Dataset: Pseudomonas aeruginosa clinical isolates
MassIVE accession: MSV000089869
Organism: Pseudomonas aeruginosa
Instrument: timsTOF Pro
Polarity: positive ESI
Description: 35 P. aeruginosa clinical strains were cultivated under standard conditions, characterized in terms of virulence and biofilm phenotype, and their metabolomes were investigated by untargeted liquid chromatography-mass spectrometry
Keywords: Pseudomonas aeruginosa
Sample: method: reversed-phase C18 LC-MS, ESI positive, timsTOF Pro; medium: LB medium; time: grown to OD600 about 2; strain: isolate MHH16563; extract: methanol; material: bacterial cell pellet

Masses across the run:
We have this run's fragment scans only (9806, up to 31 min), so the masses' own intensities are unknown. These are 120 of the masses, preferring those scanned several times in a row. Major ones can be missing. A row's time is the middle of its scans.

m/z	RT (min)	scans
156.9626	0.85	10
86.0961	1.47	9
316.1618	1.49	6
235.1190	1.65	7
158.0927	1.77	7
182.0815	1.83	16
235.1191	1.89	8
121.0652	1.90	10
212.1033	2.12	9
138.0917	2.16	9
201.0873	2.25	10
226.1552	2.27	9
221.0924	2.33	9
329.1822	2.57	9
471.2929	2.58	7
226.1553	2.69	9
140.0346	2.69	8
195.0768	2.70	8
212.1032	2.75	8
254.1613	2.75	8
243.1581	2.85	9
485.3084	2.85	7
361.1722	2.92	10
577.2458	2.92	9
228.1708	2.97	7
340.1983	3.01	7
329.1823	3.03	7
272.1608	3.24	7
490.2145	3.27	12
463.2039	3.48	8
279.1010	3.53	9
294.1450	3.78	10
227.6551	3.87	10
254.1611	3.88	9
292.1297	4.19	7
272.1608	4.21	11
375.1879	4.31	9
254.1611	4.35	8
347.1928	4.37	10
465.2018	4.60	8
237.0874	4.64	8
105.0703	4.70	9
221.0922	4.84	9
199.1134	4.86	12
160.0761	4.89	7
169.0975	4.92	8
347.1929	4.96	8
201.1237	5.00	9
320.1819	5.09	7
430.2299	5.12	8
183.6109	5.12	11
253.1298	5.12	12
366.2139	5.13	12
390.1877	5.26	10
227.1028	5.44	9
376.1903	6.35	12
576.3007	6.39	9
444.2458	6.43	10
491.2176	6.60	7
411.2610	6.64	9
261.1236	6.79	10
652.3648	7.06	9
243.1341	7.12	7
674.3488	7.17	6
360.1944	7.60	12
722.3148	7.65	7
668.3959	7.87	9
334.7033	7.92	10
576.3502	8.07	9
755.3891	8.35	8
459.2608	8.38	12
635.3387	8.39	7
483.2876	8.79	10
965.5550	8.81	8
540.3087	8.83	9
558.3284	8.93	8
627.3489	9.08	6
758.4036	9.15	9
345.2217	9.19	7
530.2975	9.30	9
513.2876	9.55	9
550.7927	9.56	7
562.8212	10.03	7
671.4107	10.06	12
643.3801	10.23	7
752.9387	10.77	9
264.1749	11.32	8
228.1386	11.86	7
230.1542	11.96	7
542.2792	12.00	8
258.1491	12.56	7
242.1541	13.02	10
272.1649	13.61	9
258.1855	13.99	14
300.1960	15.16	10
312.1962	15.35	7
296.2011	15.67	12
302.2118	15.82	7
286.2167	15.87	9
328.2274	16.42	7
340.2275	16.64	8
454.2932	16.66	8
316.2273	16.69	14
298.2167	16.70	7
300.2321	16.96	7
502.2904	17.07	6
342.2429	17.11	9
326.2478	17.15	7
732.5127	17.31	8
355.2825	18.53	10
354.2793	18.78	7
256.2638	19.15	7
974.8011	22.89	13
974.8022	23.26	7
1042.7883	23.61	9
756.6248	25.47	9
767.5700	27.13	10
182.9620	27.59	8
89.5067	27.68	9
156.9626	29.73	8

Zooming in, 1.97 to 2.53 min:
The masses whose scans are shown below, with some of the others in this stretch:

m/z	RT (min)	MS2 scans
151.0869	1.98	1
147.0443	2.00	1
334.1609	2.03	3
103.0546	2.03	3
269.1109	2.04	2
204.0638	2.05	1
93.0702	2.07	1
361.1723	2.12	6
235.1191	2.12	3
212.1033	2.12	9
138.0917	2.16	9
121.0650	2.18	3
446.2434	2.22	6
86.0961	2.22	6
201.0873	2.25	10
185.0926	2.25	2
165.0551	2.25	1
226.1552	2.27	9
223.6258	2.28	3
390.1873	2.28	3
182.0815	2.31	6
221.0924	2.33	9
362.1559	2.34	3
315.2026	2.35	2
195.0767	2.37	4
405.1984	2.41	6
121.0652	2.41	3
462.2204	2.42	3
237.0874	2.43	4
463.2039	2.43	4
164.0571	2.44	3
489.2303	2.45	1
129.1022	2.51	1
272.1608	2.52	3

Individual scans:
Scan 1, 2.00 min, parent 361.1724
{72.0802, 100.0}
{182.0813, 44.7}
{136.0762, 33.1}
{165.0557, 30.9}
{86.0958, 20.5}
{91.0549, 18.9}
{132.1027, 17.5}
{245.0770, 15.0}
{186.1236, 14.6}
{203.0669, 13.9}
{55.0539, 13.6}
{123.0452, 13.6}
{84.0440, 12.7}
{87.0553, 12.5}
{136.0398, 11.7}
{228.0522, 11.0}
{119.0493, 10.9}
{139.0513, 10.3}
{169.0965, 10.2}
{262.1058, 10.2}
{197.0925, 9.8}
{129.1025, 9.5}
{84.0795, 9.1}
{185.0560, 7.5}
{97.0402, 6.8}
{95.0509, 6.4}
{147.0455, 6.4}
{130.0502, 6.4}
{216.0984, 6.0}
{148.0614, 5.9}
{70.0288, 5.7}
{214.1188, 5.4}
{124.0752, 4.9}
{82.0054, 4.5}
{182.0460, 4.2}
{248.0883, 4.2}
Tentatively Val-Asn-Glu, CC(C)C(N)C(=O)NC(CC(N)=O)C(=O)NC(CCC(=O)O)C(=O)O or a related isomer (C14H24N4O7, [M+H]+).
Peak assignments: 248.0883: C8H14N3O6+ (C6H11NO lost) | 245.0770: C9H13N2O6+ (C5H12N2O lost) | 216.0984: C8H14N3O4+ (C6H11NO3 lost) | 214.1188: C9H16N3O3+ (C5H9NO4 lost) | 203.0669: C7H11N2O5+ (C7H14N2O2 lost) | 197.0925: C9H13N2O3+ (C5H12N2O4 lost) | 186.1236: C8H16N3O2+ (C6H9NO5 lost) | 185.0560: C7H9N2O4+ (C7H16N2O3 lost) | 182.0813: C9H12NO3+ (C5H13N3O4 lost) | 182.0460: C8H8NO4+ (C6H17N3O3 lost) | 169.0965: C8H13N2O2+ (C6H12N2O5 lost) | 165.0557: C9H9O3+ (C5H16N4O4 lost) | 148.0614: C5H10NO4+ | 139.0513: C6H7N2O2+ | 136.0762: C8H10NO+ | 136.0398: C7H6NO2+ | 132.1027: C6H14NO2+ | 130.0502: C5H8NO3+ | 129.1025: C6H13N2O+ | 124.0752: C7H10NO+ | 123.0452: C7H7O2+ | 119.0493: C8H7O+ | 97.0402: C4H5N2O+ | 91.0549: C7H7+ | 87.0553: C3H7N2O+ | 86.0958: C5H12N+ | 84.0440: C4H6NO+ | 72.0802: C4H10N+ | 70.0288: C3H4NO+ | 55.0539: C4H7+
Structure candidates for C14H24N4O7 [M+H]+, most likely first: Val-Asn-Glu, CC(C)C(N)C(=O)NC(CC(N)=O)C(=O)NC(CCC(=O)O)C(=O)O 42% | none of these 58%

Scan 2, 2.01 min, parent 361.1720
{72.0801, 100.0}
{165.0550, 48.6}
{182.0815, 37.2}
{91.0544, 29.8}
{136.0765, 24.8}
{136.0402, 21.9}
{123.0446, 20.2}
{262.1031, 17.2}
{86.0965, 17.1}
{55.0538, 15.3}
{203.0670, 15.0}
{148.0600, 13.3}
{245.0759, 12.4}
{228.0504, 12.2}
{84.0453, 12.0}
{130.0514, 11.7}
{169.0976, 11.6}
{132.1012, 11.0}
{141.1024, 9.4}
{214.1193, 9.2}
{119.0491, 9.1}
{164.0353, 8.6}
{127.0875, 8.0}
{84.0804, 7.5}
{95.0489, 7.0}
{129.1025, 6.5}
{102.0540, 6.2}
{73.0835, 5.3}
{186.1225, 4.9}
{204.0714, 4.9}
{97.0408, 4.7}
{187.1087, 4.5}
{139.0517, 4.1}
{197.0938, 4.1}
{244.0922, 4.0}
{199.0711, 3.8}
Tentatively Val-Asn-Glu, CC(C)C(N)C(=O)NC(CC(N)=O)C(=O)NC(CCC(=O)O)C(=O)O or a related isomer (C14H24N4O7, [M+H]+).
Peak assignments: 262.1031: C9H16N3O6+ (C5H9NO lost) | 244.0922: C9H14N3O5+ (C5H11NO2 lost) | 228.0504: C9H10NO6+ (C5H15N3O lost) | 214.1193: C9H16N3O3+ (C5H9NO4 lost) | 203.0670: C7H11N2O5+ (C7H14N2O2 lost) | 187.1087: C8H15N2O3+ (C6H10N2O4 lost) | 182.0815: C9H12NO3+ (C5H13N3O4 lost) | 169.0976: C8H13N2O2+ (C6H12N2O5 lost) | 165.0550: C9H9O3+ (C5H16N4O4 lost) | 164.0353: C8H6NO3+ | 148.0600: C5H10NO4+ | 141.1024: C7H13N2O+ | 136.0765: C8H10NO+ | 136.0402: C7H6NO2+ | 129.1025: C6H13N2O+ | 127.0875: C6H11N2O+ | 123.0446: C7H7O2+ | 119.0491: C8H7O+ | 97.0408: C4H5N2O+ | 95.0489: C6H7O+ | 91.0544: C7H7+ | 86.0965: C5H12N+ | 84.0804: C5H10N+ | 84.0453: C4H6NO+ | 72.0801: C4H10N+ | 55.0538: C4H7+
Structure candidates for C14H24N4O7 [M+H]+, most likely first: Val-Asn-Glu, CC(C)C(N)C(=O)NC(CC(N)=O)C(=O)NC(CCC(=O)O)C(=O)O 42% | none of these 58%

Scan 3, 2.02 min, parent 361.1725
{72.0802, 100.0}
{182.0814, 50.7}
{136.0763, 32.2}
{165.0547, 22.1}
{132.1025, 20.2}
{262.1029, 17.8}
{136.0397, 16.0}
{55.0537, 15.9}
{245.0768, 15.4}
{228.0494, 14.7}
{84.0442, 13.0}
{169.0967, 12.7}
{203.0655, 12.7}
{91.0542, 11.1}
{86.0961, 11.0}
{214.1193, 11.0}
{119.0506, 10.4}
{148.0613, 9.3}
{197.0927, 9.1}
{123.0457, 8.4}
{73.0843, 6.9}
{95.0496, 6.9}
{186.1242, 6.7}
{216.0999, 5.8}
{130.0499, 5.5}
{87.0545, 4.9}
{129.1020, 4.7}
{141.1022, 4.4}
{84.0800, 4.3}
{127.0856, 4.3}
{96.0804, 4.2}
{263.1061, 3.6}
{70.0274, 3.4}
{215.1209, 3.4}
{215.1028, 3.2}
Tentatively Val-Asn-Glu, CC(C)C(N)C(=O)NC(CC(N)=O)C(=O)NC(CCC(=O)O)C(=O)O or a related isomer (C14H24N4O7, [M+H]+).
Peak assignments: 262.1029: C9H16N3O6+ (C5H9NO lost) | 245.0768: C9H13N2O6+ (C5H12N2O lost) | 228.0494: C7H8N4O5+• | 214.1193: C9H16N3O3+ (C5H9NO4 lost) | 197.0927: C9H13N2O3+ (C5H12N2O4 lost) | 186.1242: C8H16N3O2+ (C6H9NO5 lost) | 182.0814: C9H12NO3+ (C5H13N3O4 lost) | 169.0967: C8H13N2O2+ (C6H12N2O5 lost) | 165.0547: C9H9O3+ (C5H16N4O4 lost) | 148.0613: C5H10NO4+ | 141.1022: C7H13N2O+ | 136.0763: C8H10NO+ | 136.0397: C7H6NO2+ | 132.1025: C6H14NO2+ | 130.0499: C5H8NO3+ | 129.1020: C6H13N2O+ | 96.0804: C6H10N+ | 95.0496: C6H7O+ | 91.0542: C7H7+ | 87.0545: C3H7N2O+ | 86.0961: C5H12N+ | 84.0800: C5H10N+ | 84.0442: C4H6NO+ | 72.0802: C4H10N+ | 55.0537: C4H7+
Structure candidates for C14H24N4O7 [M+H]+, most likely first: Val-Asn-Glu, CC(C)C(N)C(=O)NC(CC(N)=O)C(=O)NC(CCC(=O)O)C(=O)O 42% | none of these 58%

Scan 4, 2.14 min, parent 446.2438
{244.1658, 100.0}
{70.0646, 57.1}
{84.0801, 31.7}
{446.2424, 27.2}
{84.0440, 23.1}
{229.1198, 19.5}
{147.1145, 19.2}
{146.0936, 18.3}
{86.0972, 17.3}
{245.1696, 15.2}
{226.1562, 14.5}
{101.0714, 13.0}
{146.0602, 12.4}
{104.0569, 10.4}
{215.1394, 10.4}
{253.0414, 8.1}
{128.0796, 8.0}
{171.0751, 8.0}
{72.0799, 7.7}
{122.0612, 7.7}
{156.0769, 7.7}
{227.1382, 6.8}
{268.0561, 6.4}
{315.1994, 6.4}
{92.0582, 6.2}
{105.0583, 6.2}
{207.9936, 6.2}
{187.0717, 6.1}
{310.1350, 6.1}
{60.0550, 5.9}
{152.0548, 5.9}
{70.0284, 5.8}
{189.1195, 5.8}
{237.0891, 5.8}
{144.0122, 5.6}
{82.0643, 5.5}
Ion formula probably C19H36N5O5S+.
Peak assignments: 446.2424: C19H36N5O5S+ precursor | 244.1658: C11H22N3O3+ | 226.1562: C11H20N3O2+ | 215.1394: C10H19N2O3+ | 187.0717: C7H11N2O4+ | 156.0769: C6H10N3O2+ | 152.0548: C4H10NO5+ | 146.0936: C5H12N3O2+ | 146.0602: C9H8NO+ | 144.0122: C5H6NO2S+ | 122.0612: C7H8NO+ | 101.0714: C4H9N2O+ | 86.0972: C5H12N+ | 84.0801: C5H10N+ | 84.0440: C4H6NO+ | 82.0643: C5H8N+ | 70.0646: C4H8N+ | 70.0284: C3H4NO+

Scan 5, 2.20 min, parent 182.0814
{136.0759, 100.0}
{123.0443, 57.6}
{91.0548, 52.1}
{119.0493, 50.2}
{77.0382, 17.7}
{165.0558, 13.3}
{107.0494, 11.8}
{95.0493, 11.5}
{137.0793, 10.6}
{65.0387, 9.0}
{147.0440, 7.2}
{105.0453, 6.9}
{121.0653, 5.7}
C9H11NO3, seen as [M+H]+. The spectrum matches Tyrosine, NC(Cc1ccc(O)cc1)C(=O)O (MSI level 2). Isomers are not excluded.
Peak assignments: 165.0558: C9H9O3+ (NH3 lost) | 147.0440: C9H7O2+ (H2O + NH3 lost) | 136.0759: C8H10NO+ tyrosine immonium | 123.0443: C7H7O2+ (C2H5NO lost) | 121.0653: C8H9O+ (CH3NO2 lost) | 119.0493: C8H7O+ (CH5NO2 lost) | 107.0494: C7H7O+ hydroxybenzyl | 95.0493: C6H7O+ (*c1ccc(O)cc1) | 91.0548: C7H7+ benzyl/tropylium | 77.0382: C6H5+ phenyl | 65.0387: C5H5+ (C4H7NO3 lost)

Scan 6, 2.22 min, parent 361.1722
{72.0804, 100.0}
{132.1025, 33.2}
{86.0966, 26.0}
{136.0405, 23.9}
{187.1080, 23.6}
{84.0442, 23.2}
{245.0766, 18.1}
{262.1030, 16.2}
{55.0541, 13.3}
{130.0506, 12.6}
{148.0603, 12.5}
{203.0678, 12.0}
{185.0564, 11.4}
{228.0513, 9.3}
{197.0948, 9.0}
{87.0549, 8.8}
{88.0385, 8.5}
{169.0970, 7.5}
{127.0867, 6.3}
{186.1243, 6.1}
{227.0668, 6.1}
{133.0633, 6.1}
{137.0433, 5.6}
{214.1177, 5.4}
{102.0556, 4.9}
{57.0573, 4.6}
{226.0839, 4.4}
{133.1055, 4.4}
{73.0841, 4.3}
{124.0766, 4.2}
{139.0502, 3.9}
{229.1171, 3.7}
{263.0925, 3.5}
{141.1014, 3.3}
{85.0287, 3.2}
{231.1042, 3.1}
Tentatively Val-Asn-Glu, CC(C)C(N)C(=O)NC(CC(N)=O)C(=O)NC(CCC(=O)O)C(=O)O or a related isomer (C14H24N4O7, [M+H]+).
Peak assignments: 262.1030: C9H16N3O6+ (C5H9NO lost) | 245.0766: C9H13N2O6+ (C5H12N2O lost) | 228.0513: C9H10NO6+ (C5H15N3O lost) | 227.0668: C9H11N2O5+ (C5H14N2O2 lost) | 187.1080: C8H15N2O3+ (C6H10N2O4 lost) | 186.1243: C8H16N3O2+ (C6H9NO5 lost) | 185.0564: C7H9N2O4+ (C7H16N2O3 lost) | 169.0970: C8H13N2O2+ (C6H12N2O5 lost) | 148.0603: C5H10NO4+ | 136.0405: C7H6NO2+ | 132.1025: C6H14NO2+ | 130.0506: C5H8NO3+ | 127.0867: C6H11N2O+ | 124.0766: C7H10NO+ | 102.0556: C4H8NO2+ | 87.0549: C3H7N2O+ | 86.0966: C5H12N+ | 84.0442: C4H6NO+ | 72.0804: C4H10N+ | 55.0541: C4H7+
Structure candidates for C14H24N4O7 [M+H]+, most likely first: Val-Asn-Glu, CC(C)C(N)C(=O)NC(CC(N)=O)C(=O)NC(CCC(=O)O)C(=O)O 42% | none of these 58%

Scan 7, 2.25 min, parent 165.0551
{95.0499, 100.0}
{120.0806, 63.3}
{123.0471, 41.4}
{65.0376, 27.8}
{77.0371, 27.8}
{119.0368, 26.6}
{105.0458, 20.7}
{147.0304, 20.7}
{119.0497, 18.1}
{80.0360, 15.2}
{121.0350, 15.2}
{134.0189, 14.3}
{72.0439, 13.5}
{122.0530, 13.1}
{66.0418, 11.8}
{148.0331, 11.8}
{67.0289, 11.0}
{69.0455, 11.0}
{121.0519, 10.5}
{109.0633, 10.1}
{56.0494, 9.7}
Comes out with scan 5, and together they fit one molecule, C9H11NO3, as [M+H]+ there and [M+H-NH3]+ here. Without that clue: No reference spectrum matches. Formula: undetermined. Losses from the precursor: CH2O2 to 119.0497. Small ions: 95.0499 C6H7O+, 72.0439 C3H6NO+, 69.0455 C3H5N2+, 56.0494 C3H6N+.

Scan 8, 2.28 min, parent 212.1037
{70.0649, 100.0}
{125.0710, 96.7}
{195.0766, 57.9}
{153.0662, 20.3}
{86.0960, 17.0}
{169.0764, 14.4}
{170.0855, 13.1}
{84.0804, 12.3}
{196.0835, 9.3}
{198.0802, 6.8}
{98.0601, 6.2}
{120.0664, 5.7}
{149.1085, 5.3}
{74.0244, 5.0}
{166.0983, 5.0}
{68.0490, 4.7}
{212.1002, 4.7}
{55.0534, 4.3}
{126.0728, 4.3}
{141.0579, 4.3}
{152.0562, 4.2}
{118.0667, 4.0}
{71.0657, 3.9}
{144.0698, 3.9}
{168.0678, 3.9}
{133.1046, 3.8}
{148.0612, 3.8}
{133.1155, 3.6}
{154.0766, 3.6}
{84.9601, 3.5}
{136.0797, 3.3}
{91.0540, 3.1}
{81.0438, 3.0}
C9H14N3O3+; most likely C9H13N3O3 as [M+H]+. No structure assigned.
Peak assignments: 195.0766: C9H11N2O3+ (NH3 lost) | 166.0983: C8H12N3O+ (CH2O2 lost) | 153.0662: C7H9N2O2+ (C2H5NO lost) | 125.0710: C6H9N2O+ (C3H5NO2 lost) | 120.0664: C4H10NO3+ (C5H4N2 lost) | 98.0601: C5H8NO+ (C4H6N2O2 lost) | 86.0960: C5H12N+ (C4H2N2O3 lost) | 84.0804: C5H10N+ (C4H4N2O3 lost) | 74.0244: C2H4NO2+ (C7H10N2O lost) | 70.0649: C4H8N+ (C5H6N2O3 lost) | 68.0490: C4H6N+ (C5H8N2O3 lost) | 55.0534: C4H7+ (C5H7N3O3 lost)
Structure candidates for C9H13N3O3 [M+H]+, most likely first: NC(=O)CC1NC(=O)C2CCCN2C1=O (in silico) 12% | none of these 88%

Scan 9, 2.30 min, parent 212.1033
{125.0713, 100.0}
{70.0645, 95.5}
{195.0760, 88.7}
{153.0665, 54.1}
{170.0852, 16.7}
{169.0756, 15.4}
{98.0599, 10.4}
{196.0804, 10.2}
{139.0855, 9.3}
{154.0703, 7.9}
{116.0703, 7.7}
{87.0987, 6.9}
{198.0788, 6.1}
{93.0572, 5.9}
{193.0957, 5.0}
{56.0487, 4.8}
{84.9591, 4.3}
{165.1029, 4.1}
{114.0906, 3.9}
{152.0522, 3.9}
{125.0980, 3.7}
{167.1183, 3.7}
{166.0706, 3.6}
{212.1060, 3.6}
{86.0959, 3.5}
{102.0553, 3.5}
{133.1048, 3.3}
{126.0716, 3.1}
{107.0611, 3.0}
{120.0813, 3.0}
C9H14N3O3+; most likely C9H13N3O3 as [M+H]+. No structure assigned.
Peak assignments: 195.0760: C9H11N2O3+ (NH3 lost) | 153.0665: C7H9N2O2+ (C2H5NO lost) | 125.0713: C6H9N2O+ (C3H5NO2 lost) | 116.0703: C5H10NO2+ (C4H4N2O lost) | 98.0599: C5H8NO+ (C4H6N2O2 lost) | 70.0645: C4H8N+ (C5H6N2O3 lost) | 56.0487: C3H6N+ (C6H8N2O3 lost)
Structure candidates for C9H13N3O3 [M+H]+, most likely first: NC(=O)CC1NC(=O)C2CCCN2C1=O (in silico) 12% | none of these 88%

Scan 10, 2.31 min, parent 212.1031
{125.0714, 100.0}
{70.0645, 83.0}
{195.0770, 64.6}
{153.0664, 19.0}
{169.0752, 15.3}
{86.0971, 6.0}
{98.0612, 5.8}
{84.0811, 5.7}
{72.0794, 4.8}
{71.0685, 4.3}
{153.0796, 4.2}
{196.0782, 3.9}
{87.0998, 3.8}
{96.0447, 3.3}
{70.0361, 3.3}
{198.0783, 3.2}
C9H14N3O3+; most likely C9H13N3O3 as [M+H]+. No structure assigned.
Peak assignments: 195.0770: C9H11N2O3+ (NH3 lost) | 153.0664: C7H9N2O2+ (C2H5NO lost) | 125.0714: C6H9N2O+ (C3H5NO2 lost) | 98.0612: C5H8NO+ (C4H6N2O2 lost) | 86.0971: C5H12N+ (C4H2N2O3 lost) | 84.0811: C5H10N+ (C4H4N2O3 lost) | 70.0645: C4H8N+ (C5H6N2O3 lost)
Structure candidates for C9H13N3O3 [M+H]+, most likely first: NC(=O)CC1NC(=O)C2CCCN2C1=O (in silico) 12% | none of these 88%

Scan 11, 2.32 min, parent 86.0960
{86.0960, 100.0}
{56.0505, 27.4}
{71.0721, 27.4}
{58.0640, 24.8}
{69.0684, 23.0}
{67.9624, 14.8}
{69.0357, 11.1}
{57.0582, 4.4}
Composition C5H12N+; not identified further. This scan alone may not settle the call.

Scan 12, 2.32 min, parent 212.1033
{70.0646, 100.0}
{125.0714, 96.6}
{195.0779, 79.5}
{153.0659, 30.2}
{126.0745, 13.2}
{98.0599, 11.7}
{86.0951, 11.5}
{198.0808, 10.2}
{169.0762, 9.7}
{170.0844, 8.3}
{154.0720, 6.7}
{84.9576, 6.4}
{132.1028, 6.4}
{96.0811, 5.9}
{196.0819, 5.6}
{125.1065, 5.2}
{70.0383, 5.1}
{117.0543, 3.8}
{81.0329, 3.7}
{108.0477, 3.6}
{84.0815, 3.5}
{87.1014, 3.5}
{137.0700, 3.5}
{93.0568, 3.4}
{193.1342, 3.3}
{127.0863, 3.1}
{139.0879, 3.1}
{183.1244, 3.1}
C9H14N3O3+; most likely C9H13N3O3 as [M+H]+. No structure assigned. Class: Carboxylic acids and derivatives. This scan alone may not settle the call.
Peak assignments: 153.0659: C7H9N2O2+ (C2H5NO lost) | 125.0714: C6H9N2O+ (C3H5NO2 lost) | 98.0599: C5H8NO+ (C4H6N2O2 lost) | 96.0811: C6H10N+ (C3H4N2O3 lost) | 70.0646: C4H8N+ (C5H6N2O3 lost)
Structure candidates for C9H13N3O3 [M+H]+, most likely first: NC(=O)CC1NC(=O)C2CCCN2C1=O (in silico) 12% | none of these 88%

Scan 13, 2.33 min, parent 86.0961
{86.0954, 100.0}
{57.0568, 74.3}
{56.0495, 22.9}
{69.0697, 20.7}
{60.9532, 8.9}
Composition C5H12N+; not identified further. May be an in-source fragment.
Peak assignments: 69.0697: C5H9+ (NH3 lost) | 56.0495: C3H6N+ (C2H6 lost)

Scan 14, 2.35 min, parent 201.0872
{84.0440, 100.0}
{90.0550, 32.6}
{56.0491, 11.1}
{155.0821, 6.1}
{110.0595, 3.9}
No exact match. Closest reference: Pyroglutamylglycine, O=C(O)CNC(=O)C1CCC(=O)N1 ([M+H]+ 187.0713), shifted by +14.0157 (+CH2). (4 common, 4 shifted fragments) So [M+H]+ of C8H12N2O4. The scaffold is a hypothesis.
Peak assignments: 155.0821: C7H11N2O2+ (CH2O2 lost) | 110.0595: C6H8NO+ (C2H5NO3 lost) | 90.0550: C3H8NO2+ (C5H5NO2 lost) | 84.0440: C4H6NO+ (C4H7NO3 lost) | 56.0491: C3H6N+ (C5H7NO4 lost)

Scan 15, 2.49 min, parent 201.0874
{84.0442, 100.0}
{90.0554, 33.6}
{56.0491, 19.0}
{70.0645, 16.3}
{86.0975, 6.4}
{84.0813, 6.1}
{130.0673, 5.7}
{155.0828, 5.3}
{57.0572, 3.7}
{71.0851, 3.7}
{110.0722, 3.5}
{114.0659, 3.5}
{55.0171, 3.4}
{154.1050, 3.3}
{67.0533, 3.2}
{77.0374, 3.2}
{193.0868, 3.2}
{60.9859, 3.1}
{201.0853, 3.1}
Composition C8H13N2O4+; not identified further.
Peak assignments: 201.0853: C8H13N2O4+ precursor | 90.0554: C3H8NO2+ (C5H5NO2 lost) | 86.0975: C5H12N+ (C3HNO4 lost) | 84.0813: C5H10N+ (C3H3NO4 lost) | 84.0442: C4H6NO+ (C4H7NO3 lost) | 70.0645: C4H8N+ (C4H5NO4 lost) | 56.0491: C3H6N+ (C5H7NO4 lost)
Structure candidates, most likely first: 2-[[(2S)-5-oxopyrrolidine-2-carbonyl]amino]propanoic acid, CC(NC(=O)C1CCC(=O)N1)C(=O)O as [M+H]+ 39% | r-glutamyl alanine, CC(NC(=O)C(N)CCC(=O)O)C(=O)O as [M+H-H2O]+ 10% | none of these 51%

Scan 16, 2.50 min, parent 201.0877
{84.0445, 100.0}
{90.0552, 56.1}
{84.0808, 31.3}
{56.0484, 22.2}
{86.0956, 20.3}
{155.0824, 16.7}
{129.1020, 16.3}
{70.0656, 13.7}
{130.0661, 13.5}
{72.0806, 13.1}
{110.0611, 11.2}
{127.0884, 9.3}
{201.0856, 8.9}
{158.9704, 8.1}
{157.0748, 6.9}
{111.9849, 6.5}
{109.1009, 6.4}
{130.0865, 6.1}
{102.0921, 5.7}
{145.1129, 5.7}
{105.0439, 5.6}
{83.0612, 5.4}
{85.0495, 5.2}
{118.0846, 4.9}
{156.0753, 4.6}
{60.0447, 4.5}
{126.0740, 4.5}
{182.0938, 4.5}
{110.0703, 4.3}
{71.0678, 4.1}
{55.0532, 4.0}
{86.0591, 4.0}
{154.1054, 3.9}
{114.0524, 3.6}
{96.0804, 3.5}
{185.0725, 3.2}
Composition C8H13N2O4+; not identified further.
Peak assignments: 201.0856: C8H13N2O4+ precursor | 155.0824: C7H11N2O2+ (CH2O2 lost) | 130.0865: C6H12NO2+ (C2HNO2 lost) | 129.1020: C6H13N2O+ (C2O3 lost) | 110.0611: C6H8NO+ (C2H5NO3 lost) | 102.0921: C5H12NO+ (C3HNO3 lost) | 90.0552: C3H8NO2+ (C5H5NO2 lost) | 86.0956: C5H12N+ (C3HNO4 lost) | 84.0808: C5H10N+ (C3H3NO4 lost) | 84.0445: C4H6NO+ (C4H7NO3 lost) | 83.0612: C4H7N2+ (C4H6O4 lost) | 72.0806: C4H10N+ (C4H3NO4 lost) | 70.0656: C4H8N+ (C4H5NO4 lost) | 60.0447: C2H6NO+ (C6H7NO3 lost)

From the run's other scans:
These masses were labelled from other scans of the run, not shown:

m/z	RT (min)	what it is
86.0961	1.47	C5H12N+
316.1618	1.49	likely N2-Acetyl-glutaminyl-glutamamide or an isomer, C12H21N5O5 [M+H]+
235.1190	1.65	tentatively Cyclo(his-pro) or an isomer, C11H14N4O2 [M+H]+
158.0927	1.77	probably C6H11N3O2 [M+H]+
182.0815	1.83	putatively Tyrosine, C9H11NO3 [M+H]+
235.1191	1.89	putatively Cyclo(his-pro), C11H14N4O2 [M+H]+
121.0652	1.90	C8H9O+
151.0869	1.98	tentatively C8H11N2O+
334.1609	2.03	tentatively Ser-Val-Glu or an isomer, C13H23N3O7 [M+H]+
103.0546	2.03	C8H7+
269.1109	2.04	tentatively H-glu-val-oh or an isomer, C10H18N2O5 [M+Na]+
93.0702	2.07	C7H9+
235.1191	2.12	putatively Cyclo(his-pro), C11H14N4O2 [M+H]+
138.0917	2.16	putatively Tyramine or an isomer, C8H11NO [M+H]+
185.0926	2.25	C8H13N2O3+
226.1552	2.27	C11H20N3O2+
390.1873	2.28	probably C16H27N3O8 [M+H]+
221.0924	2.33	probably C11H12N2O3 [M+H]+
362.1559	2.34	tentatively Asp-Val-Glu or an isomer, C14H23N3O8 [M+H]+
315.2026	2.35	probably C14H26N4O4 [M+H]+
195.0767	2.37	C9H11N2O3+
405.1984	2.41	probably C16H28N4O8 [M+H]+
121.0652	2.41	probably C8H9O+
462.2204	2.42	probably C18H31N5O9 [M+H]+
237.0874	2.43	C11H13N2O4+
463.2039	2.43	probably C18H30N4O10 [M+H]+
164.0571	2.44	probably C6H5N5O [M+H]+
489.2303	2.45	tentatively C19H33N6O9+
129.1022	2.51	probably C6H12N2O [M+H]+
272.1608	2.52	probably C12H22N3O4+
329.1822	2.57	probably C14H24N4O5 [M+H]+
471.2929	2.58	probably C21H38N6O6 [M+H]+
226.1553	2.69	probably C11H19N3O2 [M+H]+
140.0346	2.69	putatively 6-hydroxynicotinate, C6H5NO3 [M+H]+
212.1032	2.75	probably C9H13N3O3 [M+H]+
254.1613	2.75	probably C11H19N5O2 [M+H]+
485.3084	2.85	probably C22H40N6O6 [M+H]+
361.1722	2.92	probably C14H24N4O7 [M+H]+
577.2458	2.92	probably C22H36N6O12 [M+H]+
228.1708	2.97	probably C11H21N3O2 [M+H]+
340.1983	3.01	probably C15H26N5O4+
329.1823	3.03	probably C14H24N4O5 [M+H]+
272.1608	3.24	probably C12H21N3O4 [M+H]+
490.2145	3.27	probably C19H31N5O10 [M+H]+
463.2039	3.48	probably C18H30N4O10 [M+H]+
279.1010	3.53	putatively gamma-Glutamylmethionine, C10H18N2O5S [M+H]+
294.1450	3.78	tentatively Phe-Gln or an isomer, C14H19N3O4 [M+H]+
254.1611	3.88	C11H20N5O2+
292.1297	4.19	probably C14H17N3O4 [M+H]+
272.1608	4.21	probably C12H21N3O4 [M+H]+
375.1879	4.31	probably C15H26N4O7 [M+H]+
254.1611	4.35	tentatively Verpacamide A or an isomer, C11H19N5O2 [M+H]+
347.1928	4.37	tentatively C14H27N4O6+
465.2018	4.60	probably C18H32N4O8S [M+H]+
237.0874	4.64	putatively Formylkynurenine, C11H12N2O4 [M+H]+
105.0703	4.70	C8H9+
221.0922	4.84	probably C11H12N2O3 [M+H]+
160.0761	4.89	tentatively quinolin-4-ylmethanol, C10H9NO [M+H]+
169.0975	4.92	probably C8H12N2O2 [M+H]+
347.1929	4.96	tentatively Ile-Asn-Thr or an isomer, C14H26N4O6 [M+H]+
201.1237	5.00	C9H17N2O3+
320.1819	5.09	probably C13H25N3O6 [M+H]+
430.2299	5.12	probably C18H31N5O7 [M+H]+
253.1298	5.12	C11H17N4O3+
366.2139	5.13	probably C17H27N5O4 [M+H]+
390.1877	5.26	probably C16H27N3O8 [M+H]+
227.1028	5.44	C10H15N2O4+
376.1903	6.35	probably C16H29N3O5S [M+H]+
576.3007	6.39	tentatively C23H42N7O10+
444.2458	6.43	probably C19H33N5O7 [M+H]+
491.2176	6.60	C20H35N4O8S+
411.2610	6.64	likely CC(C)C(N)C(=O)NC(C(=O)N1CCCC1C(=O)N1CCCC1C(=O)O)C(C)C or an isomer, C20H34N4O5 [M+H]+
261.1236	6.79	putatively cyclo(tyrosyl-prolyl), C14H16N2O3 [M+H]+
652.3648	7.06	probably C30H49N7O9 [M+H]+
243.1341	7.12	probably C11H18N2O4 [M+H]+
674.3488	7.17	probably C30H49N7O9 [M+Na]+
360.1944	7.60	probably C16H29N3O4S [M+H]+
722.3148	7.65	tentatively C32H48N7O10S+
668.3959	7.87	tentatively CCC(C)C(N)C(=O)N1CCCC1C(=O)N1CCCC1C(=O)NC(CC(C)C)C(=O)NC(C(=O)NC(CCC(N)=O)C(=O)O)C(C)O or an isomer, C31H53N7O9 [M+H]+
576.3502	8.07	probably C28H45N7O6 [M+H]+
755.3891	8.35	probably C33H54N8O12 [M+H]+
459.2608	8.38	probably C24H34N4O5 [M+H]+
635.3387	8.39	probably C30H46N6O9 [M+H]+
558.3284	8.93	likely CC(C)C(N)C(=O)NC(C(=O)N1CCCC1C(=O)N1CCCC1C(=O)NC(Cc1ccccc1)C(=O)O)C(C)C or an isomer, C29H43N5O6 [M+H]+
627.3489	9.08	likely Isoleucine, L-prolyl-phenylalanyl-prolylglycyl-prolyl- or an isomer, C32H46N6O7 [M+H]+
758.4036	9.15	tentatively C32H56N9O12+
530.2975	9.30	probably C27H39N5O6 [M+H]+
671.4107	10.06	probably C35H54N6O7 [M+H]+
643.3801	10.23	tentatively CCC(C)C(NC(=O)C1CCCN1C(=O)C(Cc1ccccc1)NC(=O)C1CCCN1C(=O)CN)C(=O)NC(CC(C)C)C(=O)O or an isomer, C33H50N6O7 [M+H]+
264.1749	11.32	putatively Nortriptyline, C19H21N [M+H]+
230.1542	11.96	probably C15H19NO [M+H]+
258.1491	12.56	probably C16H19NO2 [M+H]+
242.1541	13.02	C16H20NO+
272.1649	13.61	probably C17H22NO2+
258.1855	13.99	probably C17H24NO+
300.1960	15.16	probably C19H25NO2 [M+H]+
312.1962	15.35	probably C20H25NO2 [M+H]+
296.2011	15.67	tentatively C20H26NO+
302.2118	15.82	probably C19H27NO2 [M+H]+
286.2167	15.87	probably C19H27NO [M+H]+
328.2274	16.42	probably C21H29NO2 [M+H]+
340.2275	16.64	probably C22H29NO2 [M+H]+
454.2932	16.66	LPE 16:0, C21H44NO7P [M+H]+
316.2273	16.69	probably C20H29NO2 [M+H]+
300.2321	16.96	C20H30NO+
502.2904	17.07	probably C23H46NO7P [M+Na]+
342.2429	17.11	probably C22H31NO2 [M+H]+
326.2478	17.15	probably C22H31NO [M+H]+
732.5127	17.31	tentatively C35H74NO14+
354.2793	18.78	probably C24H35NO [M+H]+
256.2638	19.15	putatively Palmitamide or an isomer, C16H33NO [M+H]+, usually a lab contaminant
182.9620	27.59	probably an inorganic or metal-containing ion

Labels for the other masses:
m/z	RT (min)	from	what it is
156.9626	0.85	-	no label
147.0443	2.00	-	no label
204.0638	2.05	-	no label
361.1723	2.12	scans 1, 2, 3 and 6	tentatively Val-Asn-Glu or an isomer, C14H24N4O7 [M+H]+
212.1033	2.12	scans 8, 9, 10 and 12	probably C9H13N3O3 [M+H]+
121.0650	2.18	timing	probably [M+H-NH3]+ of the molecule that gives 138.0917 (putatively Tyramine or an isomer)
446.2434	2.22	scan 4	tentatively C19H36N5O5S+
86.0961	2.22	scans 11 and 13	probably C5H12N+
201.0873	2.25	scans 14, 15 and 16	probably C8H12N2O4 [M+H]+
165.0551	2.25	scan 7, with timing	probably [M+H-NH3]+ of the molecule that gives 182.0815 (putatively Tyrosine)
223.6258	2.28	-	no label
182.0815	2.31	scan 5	putatively Tyrosine, C9H11NO3 [M+H]+
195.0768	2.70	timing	probably [M+H-NH3]+ of the molecule that gives 212.1032 (C9H13N3O3)
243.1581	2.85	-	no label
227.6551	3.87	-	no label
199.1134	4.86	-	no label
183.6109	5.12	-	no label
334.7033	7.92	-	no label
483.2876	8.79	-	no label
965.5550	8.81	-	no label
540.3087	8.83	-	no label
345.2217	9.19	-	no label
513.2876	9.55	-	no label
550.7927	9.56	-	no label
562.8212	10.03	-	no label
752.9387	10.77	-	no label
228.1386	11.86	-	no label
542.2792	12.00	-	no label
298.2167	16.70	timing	probably [M+H-H2O]+ of the molecule that gives 316.2273 (C20H29NO2)
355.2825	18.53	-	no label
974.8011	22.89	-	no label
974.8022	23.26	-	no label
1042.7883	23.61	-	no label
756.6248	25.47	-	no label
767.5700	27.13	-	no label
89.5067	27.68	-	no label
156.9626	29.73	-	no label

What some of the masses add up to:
- At 2.16 min, 2 masses probably come from one molecule, putatively Tyramine or an isomer (C8H11NO): 138.0917 [M+H]+ and 121.0650 [M+H-NH3]+.
- At 2.31 min, 2 masses probably come from one molecule, putatively Tyrosine (C9H11NO3): 182.0815 [M+H]+ and 165.0551 [M+H-NH3]+.
- At 2.75 min, 2 masses probably come from one molecule, C9H13N3O3: 212.1032 [M+H]+ and 195.0768 [M+H-NH3]+.
- At 16.69 min, 2 masses probably come from one molecule, C20H29NO2: 316.2273 [M+H]+ and 298.2167 [M+H-H2O]+.